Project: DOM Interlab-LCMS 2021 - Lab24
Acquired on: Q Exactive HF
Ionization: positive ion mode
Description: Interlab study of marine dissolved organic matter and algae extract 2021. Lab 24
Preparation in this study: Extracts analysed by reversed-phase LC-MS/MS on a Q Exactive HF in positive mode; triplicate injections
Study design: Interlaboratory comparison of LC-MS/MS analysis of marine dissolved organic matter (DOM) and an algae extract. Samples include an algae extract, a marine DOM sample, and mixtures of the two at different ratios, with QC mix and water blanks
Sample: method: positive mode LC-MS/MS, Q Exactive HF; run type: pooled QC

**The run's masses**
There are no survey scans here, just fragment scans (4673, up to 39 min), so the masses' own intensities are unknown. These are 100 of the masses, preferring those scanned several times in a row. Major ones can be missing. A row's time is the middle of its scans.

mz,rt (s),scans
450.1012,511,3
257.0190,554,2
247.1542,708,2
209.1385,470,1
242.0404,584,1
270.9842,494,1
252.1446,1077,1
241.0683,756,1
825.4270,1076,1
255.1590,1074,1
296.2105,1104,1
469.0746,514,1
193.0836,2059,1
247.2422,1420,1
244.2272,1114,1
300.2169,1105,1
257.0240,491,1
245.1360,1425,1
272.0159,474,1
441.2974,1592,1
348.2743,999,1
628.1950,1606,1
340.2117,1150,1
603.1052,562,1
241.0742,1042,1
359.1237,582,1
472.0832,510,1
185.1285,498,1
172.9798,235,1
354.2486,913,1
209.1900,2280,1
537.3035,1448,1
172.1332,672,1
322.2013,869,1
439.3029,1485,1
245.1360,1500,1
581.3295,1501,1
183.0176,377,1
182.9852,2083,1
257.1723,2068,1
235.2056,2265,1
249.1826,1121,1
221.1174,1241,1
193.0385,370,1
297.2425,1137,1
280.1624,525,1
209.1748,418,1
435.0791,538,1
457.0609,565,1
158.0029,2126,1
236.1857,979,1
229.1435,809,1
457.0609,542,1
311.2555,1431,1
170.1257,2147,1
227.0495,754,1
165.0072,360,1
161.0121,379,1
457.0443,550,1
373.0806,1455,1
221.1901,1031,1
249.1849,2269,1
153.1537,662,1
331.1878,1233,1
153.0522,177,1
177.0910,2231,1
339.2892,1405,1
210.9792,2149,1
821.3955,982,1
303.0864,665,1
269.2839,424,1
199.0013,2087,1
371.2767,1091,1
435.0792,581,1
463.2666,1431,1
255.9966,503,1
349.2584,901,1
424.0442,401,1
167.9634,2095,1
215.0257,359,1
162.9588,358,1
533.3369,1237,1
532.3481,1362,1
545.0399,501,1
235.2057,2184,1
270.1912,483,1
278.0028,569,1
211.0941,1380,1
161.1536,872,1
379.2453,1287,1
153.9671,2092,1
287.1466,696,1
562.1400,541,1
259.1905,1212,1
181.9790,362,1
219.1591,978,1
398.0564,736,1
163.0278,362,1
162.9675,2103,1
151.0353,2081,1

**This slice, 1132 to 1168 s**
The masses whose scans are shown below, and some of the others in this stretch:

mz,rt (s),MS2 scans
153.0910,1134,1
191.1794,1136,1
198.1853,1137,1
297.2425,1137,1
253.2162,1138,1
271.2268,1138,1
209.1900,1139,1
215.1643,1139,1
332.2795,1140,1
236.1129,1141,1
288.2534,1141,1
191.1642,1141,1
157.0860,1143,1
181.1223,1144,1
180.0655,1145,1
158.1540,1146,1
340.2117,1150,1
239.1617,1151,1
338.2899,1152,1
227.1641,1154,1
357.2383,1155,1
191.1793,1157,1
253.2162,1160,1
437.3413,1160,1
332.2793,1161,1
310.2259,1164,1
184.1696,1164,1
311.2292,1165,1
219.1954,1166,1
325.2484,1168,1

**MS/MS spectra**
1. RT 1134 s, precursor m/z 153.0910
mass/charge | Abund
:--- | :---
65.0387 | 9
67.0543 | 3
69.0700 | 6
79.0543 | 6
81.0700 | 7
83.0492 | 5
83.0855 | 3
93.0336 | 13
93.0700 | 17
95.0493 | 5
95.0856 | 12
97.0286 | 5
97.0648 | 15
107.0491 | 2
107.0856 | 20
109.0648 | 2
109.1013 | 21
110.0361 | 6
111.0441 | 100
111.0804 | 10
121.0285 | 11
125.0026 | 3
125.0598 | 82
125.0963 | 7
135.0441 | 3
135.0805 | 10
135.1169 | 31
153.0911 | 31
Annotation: Best ion formula, uncertain: C9H13O2+. Possibly formed in the source. Estimated probability 0.86.

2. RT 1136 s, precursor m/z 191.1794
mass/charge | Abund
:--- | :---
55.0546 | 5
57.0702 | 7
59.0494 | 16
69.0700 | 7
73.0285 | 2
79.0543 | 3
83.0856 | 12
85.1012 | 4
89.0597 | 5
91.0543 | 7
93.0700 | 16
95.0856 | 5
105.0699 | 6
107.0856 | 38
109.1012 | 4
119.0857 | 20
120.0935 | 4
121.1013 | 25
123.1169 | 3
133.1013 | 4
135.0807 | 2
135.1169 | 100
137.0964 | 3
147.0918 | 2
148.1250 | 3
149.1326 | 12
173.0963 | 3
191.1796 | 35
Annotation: Fragment formulas: 149.1326 C11H17+, 135.1169 C10H15+, 121.1013 C9H13+, 119.0857 C9H11+, 107.0856 C8H11+, 93.0700 C7H9+. Ion formula C14H23+; adduct and structure open. Estimated probability 1.00.

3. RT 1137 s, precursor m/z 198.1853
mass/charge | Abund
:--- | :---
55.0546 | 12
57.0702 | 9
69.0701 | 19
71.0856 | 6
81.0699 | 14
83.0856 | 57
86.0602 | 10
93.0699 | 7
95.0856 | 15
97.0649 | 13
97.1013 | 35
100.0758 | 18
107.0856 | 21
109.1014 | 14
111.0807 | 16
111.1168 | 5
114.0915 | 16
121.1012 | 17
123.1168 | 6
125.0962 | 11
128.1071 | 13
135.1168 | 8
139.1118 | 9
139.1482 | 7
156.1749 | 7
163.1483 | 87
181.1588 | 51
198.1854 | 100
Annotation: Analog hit: 12-Hydroxy lauric acid | O=C(O)CCCCCCCCCCCO | [M+H-H2O]+ | delta -0.9840 | +HN -O. That gives C12H24NO+. Probably O replaced by NH (such as acid to amide); the site is not known.

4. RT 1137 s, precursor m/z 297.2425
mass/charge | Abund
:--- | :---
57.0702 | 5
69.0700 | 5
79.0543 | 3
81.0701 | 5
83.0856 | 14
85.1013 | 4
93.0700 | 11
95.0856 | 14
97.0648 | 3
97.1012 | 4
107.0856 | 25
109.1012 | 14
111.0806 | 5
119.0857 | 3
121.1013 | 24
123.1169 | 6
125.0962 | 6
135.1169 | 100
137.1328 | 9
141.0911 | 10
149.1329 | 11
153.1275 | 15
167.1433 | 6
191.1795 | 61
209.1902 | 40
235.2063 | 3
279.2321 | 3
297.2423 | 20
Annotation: Level 3: related to FA 14:1 methyl ester, with +C3H4O (+56.0262 Da). Ion C18H33O3+, neutral C18H32O3. The link is tentative.

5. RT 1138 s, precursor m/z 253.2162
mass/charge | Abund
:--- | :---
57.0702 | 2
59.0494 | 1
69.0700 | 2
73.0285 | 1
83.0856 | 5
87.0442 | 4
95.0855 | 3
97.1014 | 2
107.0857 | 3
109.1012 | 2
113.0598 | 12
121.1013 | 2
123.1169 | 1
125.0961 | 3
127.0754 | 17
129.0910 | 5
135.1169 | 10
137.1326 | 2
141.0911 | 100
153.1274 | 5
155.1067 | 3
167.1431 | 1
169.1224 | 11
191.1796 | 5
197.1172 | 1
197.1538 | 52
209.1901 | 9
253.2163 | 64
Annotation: Ion formula C16H29O2+; adduct and structure open. Estimated probability 0.98.

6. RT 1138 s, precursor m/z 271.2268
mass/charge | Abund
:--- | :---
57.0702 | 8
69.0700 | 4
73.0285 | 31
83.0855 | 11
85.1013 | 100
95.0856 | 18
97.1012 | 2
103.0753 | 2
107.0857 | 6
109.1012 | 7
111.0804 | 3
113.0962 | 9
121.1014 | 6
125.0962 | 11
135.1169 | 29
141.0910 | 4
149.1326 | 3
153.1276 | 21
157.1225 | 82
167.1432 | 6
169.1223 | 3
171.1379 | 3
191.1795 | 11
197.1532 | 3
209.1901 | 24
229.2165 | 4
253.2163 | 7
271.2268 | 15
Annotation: Best ion formula, uncertain: C16H31O3+. Estimated probability 0.63.

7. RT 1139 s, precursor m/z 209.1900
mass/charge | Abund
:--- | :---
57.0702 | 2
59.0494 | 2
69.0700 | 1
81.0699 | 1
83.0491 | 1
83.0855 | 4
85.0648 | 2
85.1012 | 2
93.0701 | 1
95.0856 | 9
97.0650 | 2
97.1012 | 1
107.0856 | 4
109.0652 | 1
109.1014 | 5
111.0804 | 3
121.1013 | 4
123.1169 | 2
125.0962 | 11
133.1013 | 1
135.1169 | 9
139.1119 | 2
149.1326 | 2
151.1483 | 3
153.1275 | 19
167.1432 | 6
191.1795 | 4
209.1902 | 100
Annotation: Ion formula C14H25O+; adduct and structure open. Estimated probability 1.00.

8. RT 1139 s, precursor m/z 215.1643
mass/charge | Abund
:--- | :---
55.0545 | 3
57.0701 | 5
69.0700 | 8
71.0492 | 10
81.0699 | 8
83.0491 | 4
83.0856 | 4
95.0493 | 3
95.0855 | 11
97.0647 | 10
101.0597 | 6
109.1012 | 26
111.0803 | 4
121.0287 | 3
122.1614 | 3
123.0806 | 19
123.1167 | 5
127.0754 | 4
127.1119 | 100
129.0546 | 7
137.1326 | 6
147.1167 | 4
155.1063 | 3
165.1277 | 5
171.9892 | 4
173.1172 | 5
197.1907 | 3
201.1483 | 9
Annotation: Fragment formulas: 127.1119 C8H15O+, 109.1012 C8H13+, 95.0855 C7H11+. Ion C12H23O3+, likely [M+H]+ of C12H22O3; structure open. Estimated probability 0.90.

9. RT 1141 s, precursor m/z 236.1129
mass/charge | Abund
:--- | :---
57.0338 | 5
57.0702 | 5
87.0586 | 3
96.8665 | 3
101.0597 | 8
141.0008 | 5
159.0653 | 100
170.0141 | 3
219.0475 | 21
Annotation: Assigned ions: 159.0653 C7H11O4+, 101.0597 C5H9O2+, 57.0702 C4H9+, 57.0338 C3H5O+. [M+NH4]+ of C9H14O6, probably triacetin, CC(=O)OCC(COC(C)=O)OC(C)=O. Estimated probability 0.80.
Ranked candidates for C9H14O6 [M+NH4]+:
0.80 triacetin, CC(=O)OCC(COC(C)=O)OC(C)=O
0.08 1,1-diacetyloxypropan-2-yl acetate, CC(=O)OC(C)C(OC(C)=O)OC(C)=O
0.12 none of these

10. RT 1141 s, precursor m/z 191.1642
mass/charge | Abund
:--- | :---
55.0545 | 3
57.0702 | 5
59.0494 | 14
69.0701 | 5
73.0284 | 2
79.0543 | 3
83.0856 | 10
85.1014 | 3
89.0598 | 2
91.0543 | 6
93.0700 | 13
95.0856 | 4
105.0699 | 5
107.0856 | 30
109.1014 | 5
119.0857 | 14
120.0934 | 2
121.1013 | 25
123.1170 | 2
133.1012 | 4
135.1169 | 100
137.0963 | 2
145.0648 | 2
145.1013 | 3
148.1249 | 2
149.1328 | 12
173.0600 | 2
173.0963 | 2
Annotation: Assigned ions: 121.1013 C9H13+, 107.0856 C8H11+. Ion C10H23O3+, likely [M+H]+ of C10H22O3; structure open.

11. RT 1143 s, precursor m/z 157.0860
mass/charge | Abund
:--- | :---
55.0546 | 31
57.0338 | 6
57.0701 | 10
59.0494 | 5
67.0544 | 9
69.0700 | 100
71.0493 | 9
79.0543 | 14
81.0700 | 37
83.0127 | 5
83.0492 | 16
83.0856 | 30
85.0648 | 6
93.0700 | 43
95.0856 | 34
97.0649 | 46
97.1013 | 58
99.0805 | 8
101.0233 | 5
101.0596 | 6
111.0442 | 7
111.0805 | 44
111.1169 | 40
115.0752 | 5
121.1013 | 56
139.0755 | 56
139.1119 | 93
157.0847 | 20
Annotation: Ion C8H13O3+, likely [M+H]+ of C8H12O3; structure open. Estimated probability 0.76.

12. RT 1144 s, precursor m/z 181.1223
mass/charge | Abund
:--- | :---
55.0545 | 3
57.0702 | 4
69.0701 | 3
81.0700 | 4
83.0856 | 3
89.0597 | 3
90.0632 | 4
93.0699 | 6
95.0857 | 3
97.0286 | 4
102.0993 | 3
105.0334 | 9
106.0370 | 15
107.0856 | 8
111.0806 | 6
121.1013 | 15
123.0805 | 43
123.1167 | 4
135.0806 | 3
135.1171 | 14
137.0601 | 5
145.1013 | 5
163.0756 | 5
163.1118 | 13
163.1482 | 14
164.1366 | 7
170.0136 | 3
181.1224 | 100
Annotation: Fragment formulas: 163.1118 C11H15O+, 135.1171 C10H15+, 123.0805 C8H11O+, 121.1013 C9H13+, 107.0856 C8H11+, 93.0699 C7H9+. Ion C11H17O2+, likely [M+H]+ of C11H16O2; structure open. Estimated probability 0.74.

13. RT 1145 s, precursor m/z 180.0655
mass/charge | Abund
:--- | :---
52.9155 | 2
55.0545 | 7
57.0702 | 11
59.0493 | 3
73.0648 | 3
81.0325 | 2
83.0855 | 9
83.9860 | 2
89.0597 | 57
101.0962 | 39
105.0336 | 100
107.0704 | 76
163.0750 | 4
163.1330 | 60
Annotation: Ion formula C9H10NO3+; adduct and structure open. Much of the strong signal is not assigned to this ion.

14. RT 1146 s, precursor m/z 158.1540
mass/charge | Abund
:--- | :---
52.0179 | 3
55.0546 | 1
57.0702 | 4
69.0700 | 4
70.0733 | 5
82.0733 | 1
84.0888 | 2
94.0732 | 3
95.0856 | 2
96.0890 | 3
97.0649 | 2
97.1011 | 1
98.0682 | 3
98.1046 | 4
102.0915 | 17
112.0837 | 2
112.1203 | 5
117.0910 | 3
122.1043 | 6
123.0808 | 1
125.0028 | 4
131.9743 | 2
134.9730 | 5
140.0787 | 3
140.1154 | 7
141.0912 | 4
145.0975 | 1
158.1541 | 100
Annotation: Assigned ions: 102.0915 C5H12NO+, 69.0700 C5H9+, 57.0702 C4H9+. Ion C9H20NO+, likely [M+H]+ of C9H19NO; structure open.

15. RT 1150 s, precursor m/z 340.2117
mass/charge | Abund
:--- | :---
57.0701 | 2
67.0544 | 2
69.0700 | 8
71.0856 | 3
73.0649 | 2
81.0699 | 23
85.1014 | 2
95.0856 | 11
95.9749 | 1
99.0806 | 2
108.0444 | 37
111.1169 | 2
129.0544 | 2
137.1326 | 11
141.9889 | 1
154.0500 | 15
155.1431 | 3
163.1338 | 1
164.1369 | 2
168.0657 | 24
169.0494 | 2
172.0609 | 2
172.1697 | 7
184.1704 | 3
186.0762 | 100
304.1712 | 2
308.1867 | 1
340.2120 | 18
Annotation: Peaks explained: 186.0762 C8H12NO4+, 168.0657 C8H10NO3+, 154.0500 C7H8NO3+, 108.0444 C6H6NO+, 95.0856 C7H11+, 81.0699 C6H9+. Ion C18H30NO5+, likely [M+H]+ of C18H29NO5; structure open. Estimated probability 0.73.

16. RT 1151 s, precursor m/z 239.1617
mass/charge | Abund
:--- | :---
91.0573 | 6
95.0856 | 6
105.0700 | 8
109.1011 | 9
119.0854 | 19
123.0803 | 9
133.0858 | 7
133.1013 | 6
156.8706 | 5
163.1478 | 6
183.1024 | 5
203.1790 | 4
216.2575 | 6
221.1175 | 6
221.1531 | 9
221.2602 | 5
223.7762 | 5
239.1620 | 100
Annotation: Ion C12H24NaO3+, likely [M+Na]+ of C12H24O3; structure open. This ion alone may not settle the call. Estimated probability 0.91.

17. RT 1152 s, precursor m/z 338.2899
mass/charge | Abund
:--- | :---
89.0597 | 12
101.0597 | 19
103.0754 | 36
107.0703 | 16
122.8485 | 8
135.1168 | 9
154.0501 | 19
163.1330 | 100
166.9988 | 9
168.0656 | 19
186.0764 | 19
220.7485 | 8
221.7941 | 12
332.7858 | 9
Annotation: Low-mass fragments fit 163.1330 C8H19O3+, 107.0703 C4H11O3+, 103.0754 C5H11O2+, 101.0597 C5H9O2+, 89.0597 C4H9O2+.

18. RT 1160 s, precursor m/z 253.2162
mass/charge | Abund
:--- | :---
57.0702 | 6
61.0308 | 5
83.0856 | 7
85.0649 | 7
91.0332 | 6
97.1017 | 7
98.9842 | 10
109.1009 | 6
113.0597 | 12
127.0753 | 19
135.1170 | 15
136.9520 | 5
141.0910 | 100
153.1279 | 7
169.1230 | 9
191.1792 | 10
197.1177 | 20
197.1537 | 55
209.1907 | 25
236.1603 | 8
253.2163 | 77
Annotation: Peaks explained: 209.1907 C14H25O+, 197.1537 C12H21O2+, 141.0910 C8H13O2+, 135.1170 C10H15+, 127.0753 C7H11O2+, 113.0597 C6H9O2+. Ion formula C16H29O2+; adduct and structure open. Estimated probability 0.99.

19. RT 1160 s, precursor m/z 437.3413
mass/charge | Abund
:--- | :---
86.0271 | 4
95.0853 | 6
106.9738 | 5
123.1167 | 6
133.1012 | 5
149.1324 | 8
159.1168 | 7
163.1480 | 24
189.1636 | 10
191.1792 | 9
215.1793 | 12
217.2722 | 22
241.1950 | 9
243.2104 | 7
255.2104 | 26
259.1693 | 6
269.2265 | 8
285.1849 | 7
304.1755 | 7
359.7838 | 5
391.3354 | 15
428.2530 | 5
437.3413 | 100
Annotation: Ion formula C30H45O2+; adduct and structure open. Estimated probability 0.99. Likely class: Prenol lipids.

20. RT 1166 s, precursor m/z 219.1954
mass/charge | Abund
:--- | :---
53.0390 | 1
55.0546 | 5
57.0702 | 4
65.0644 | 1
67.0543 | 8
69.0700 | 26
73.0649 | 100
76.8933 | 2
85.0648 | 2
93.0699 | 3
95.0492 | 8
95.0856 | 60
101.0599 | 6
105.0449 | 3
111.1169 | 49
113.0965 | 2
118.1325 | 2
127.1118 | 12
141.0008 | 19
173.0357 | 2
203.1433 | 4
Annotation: Fragment formulas: 111.1169 C8H15+, 101.0599 C5H9O2+, 95.0856 C7H11+, 73.0649 C4H9O+, 69.0700 C5H9+, 67.0543 C5H7+. Ion C12H27O3+, likely [M+H]+ of C12H26O3; structure open. Estimated probability 0.91.
Ranked candidates for C12H26O3 [M+H]+:
0.14 8,8-Dimethoxy-2,6-dimethyl-2-octanol, COC(CC(C)CCCC(C)(C)O)OC
0.86 none of these

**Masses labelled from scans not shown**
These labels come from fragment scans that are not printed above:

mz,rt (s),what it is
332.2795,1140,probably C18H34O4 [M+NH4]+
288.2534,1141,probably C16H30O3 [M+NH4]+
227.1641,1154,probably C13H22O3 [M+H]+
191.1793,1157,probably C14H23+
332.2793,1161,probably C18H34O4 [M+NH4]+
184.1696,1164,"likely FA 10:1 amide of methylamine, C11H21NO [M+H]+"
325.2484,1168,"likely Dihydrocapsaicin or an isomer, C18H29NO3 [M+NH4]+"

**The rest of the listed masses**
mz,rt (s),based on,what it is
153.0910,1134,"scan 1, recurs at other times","tentatively C9H13O2+ (perhaps background, or a peak's tail)"
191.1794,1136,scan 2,C14H23+
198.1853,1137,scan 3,C12H24NO+
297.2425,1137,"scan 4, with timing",probably [M+H-H2O]+ of the molecule that gives 332.2795 (C18H34O4)
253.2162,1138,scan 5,C16H29O2+
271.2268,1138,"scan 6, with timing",probably [M+H]+ of the molecule that gives 288.2534 (C16H30O3)
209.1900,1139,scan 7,C14H25O+
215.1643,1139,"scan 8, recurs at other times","probably C12H22O3 [M+H]+ (perhaps background, or a peak's tail)"
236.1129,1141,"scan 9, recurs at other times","likely triacetin, C9H14O6 [M+NH4]+ (perhaps background, or a peak's tail)"
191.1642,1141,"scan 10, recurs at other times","probably C10H22O3 [M+H]+ (perhaps background, or a peak's tail)"
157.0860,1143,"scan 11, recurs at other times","probably C8H12O3 [M+H]+ (perhaps background, or a peak's tail)"
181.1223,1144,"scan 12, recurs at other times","probably C11H16O2 [M+H]+ (perhaps background, or a peak's tail)"
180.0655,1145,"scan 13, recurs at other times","probably C9H10NO3+ (the spectrum may be mixed) (perhaps background, or a peak's tail)"
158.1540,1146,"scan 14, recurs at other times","probably C9H19NO [M+H]+ (perhaps background, or a peak's tail)"
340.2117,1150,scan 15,probably C18H29NO5 [M+H]+
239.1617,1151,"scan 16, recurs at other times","probably C12H24O3 [M+Na]+ (perhaps background, or a peak's tail)"
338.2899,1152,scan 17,not assigned
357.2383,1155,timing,probably [M+NH4]+ of the molecule that gives 340.2117 (C18H29NO5)
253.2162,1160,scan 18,C16H29O2+
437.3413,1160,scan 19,C30H45O2+
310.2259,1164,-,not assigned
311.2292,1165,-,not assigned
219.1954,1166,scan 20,probably C12H26O3 [M+H]+

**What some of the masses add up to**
- At 1140 s, 2 masses probably come from one molecule, C18H34O4: 332.2795 [M+NH4]+ and 297.2425 [M+H-H2O]+.
- At 1141 s, 2 masses probably come from one molecule, C16H30O3: 288.2534 [M+NH4]+ and 271.2268 [M+H]+.
- At 1150 s, 2 masses probably come from one molecule, C18H29NO5: 340.2117 [M+H]+ and 357.2383 [M+NH4]+.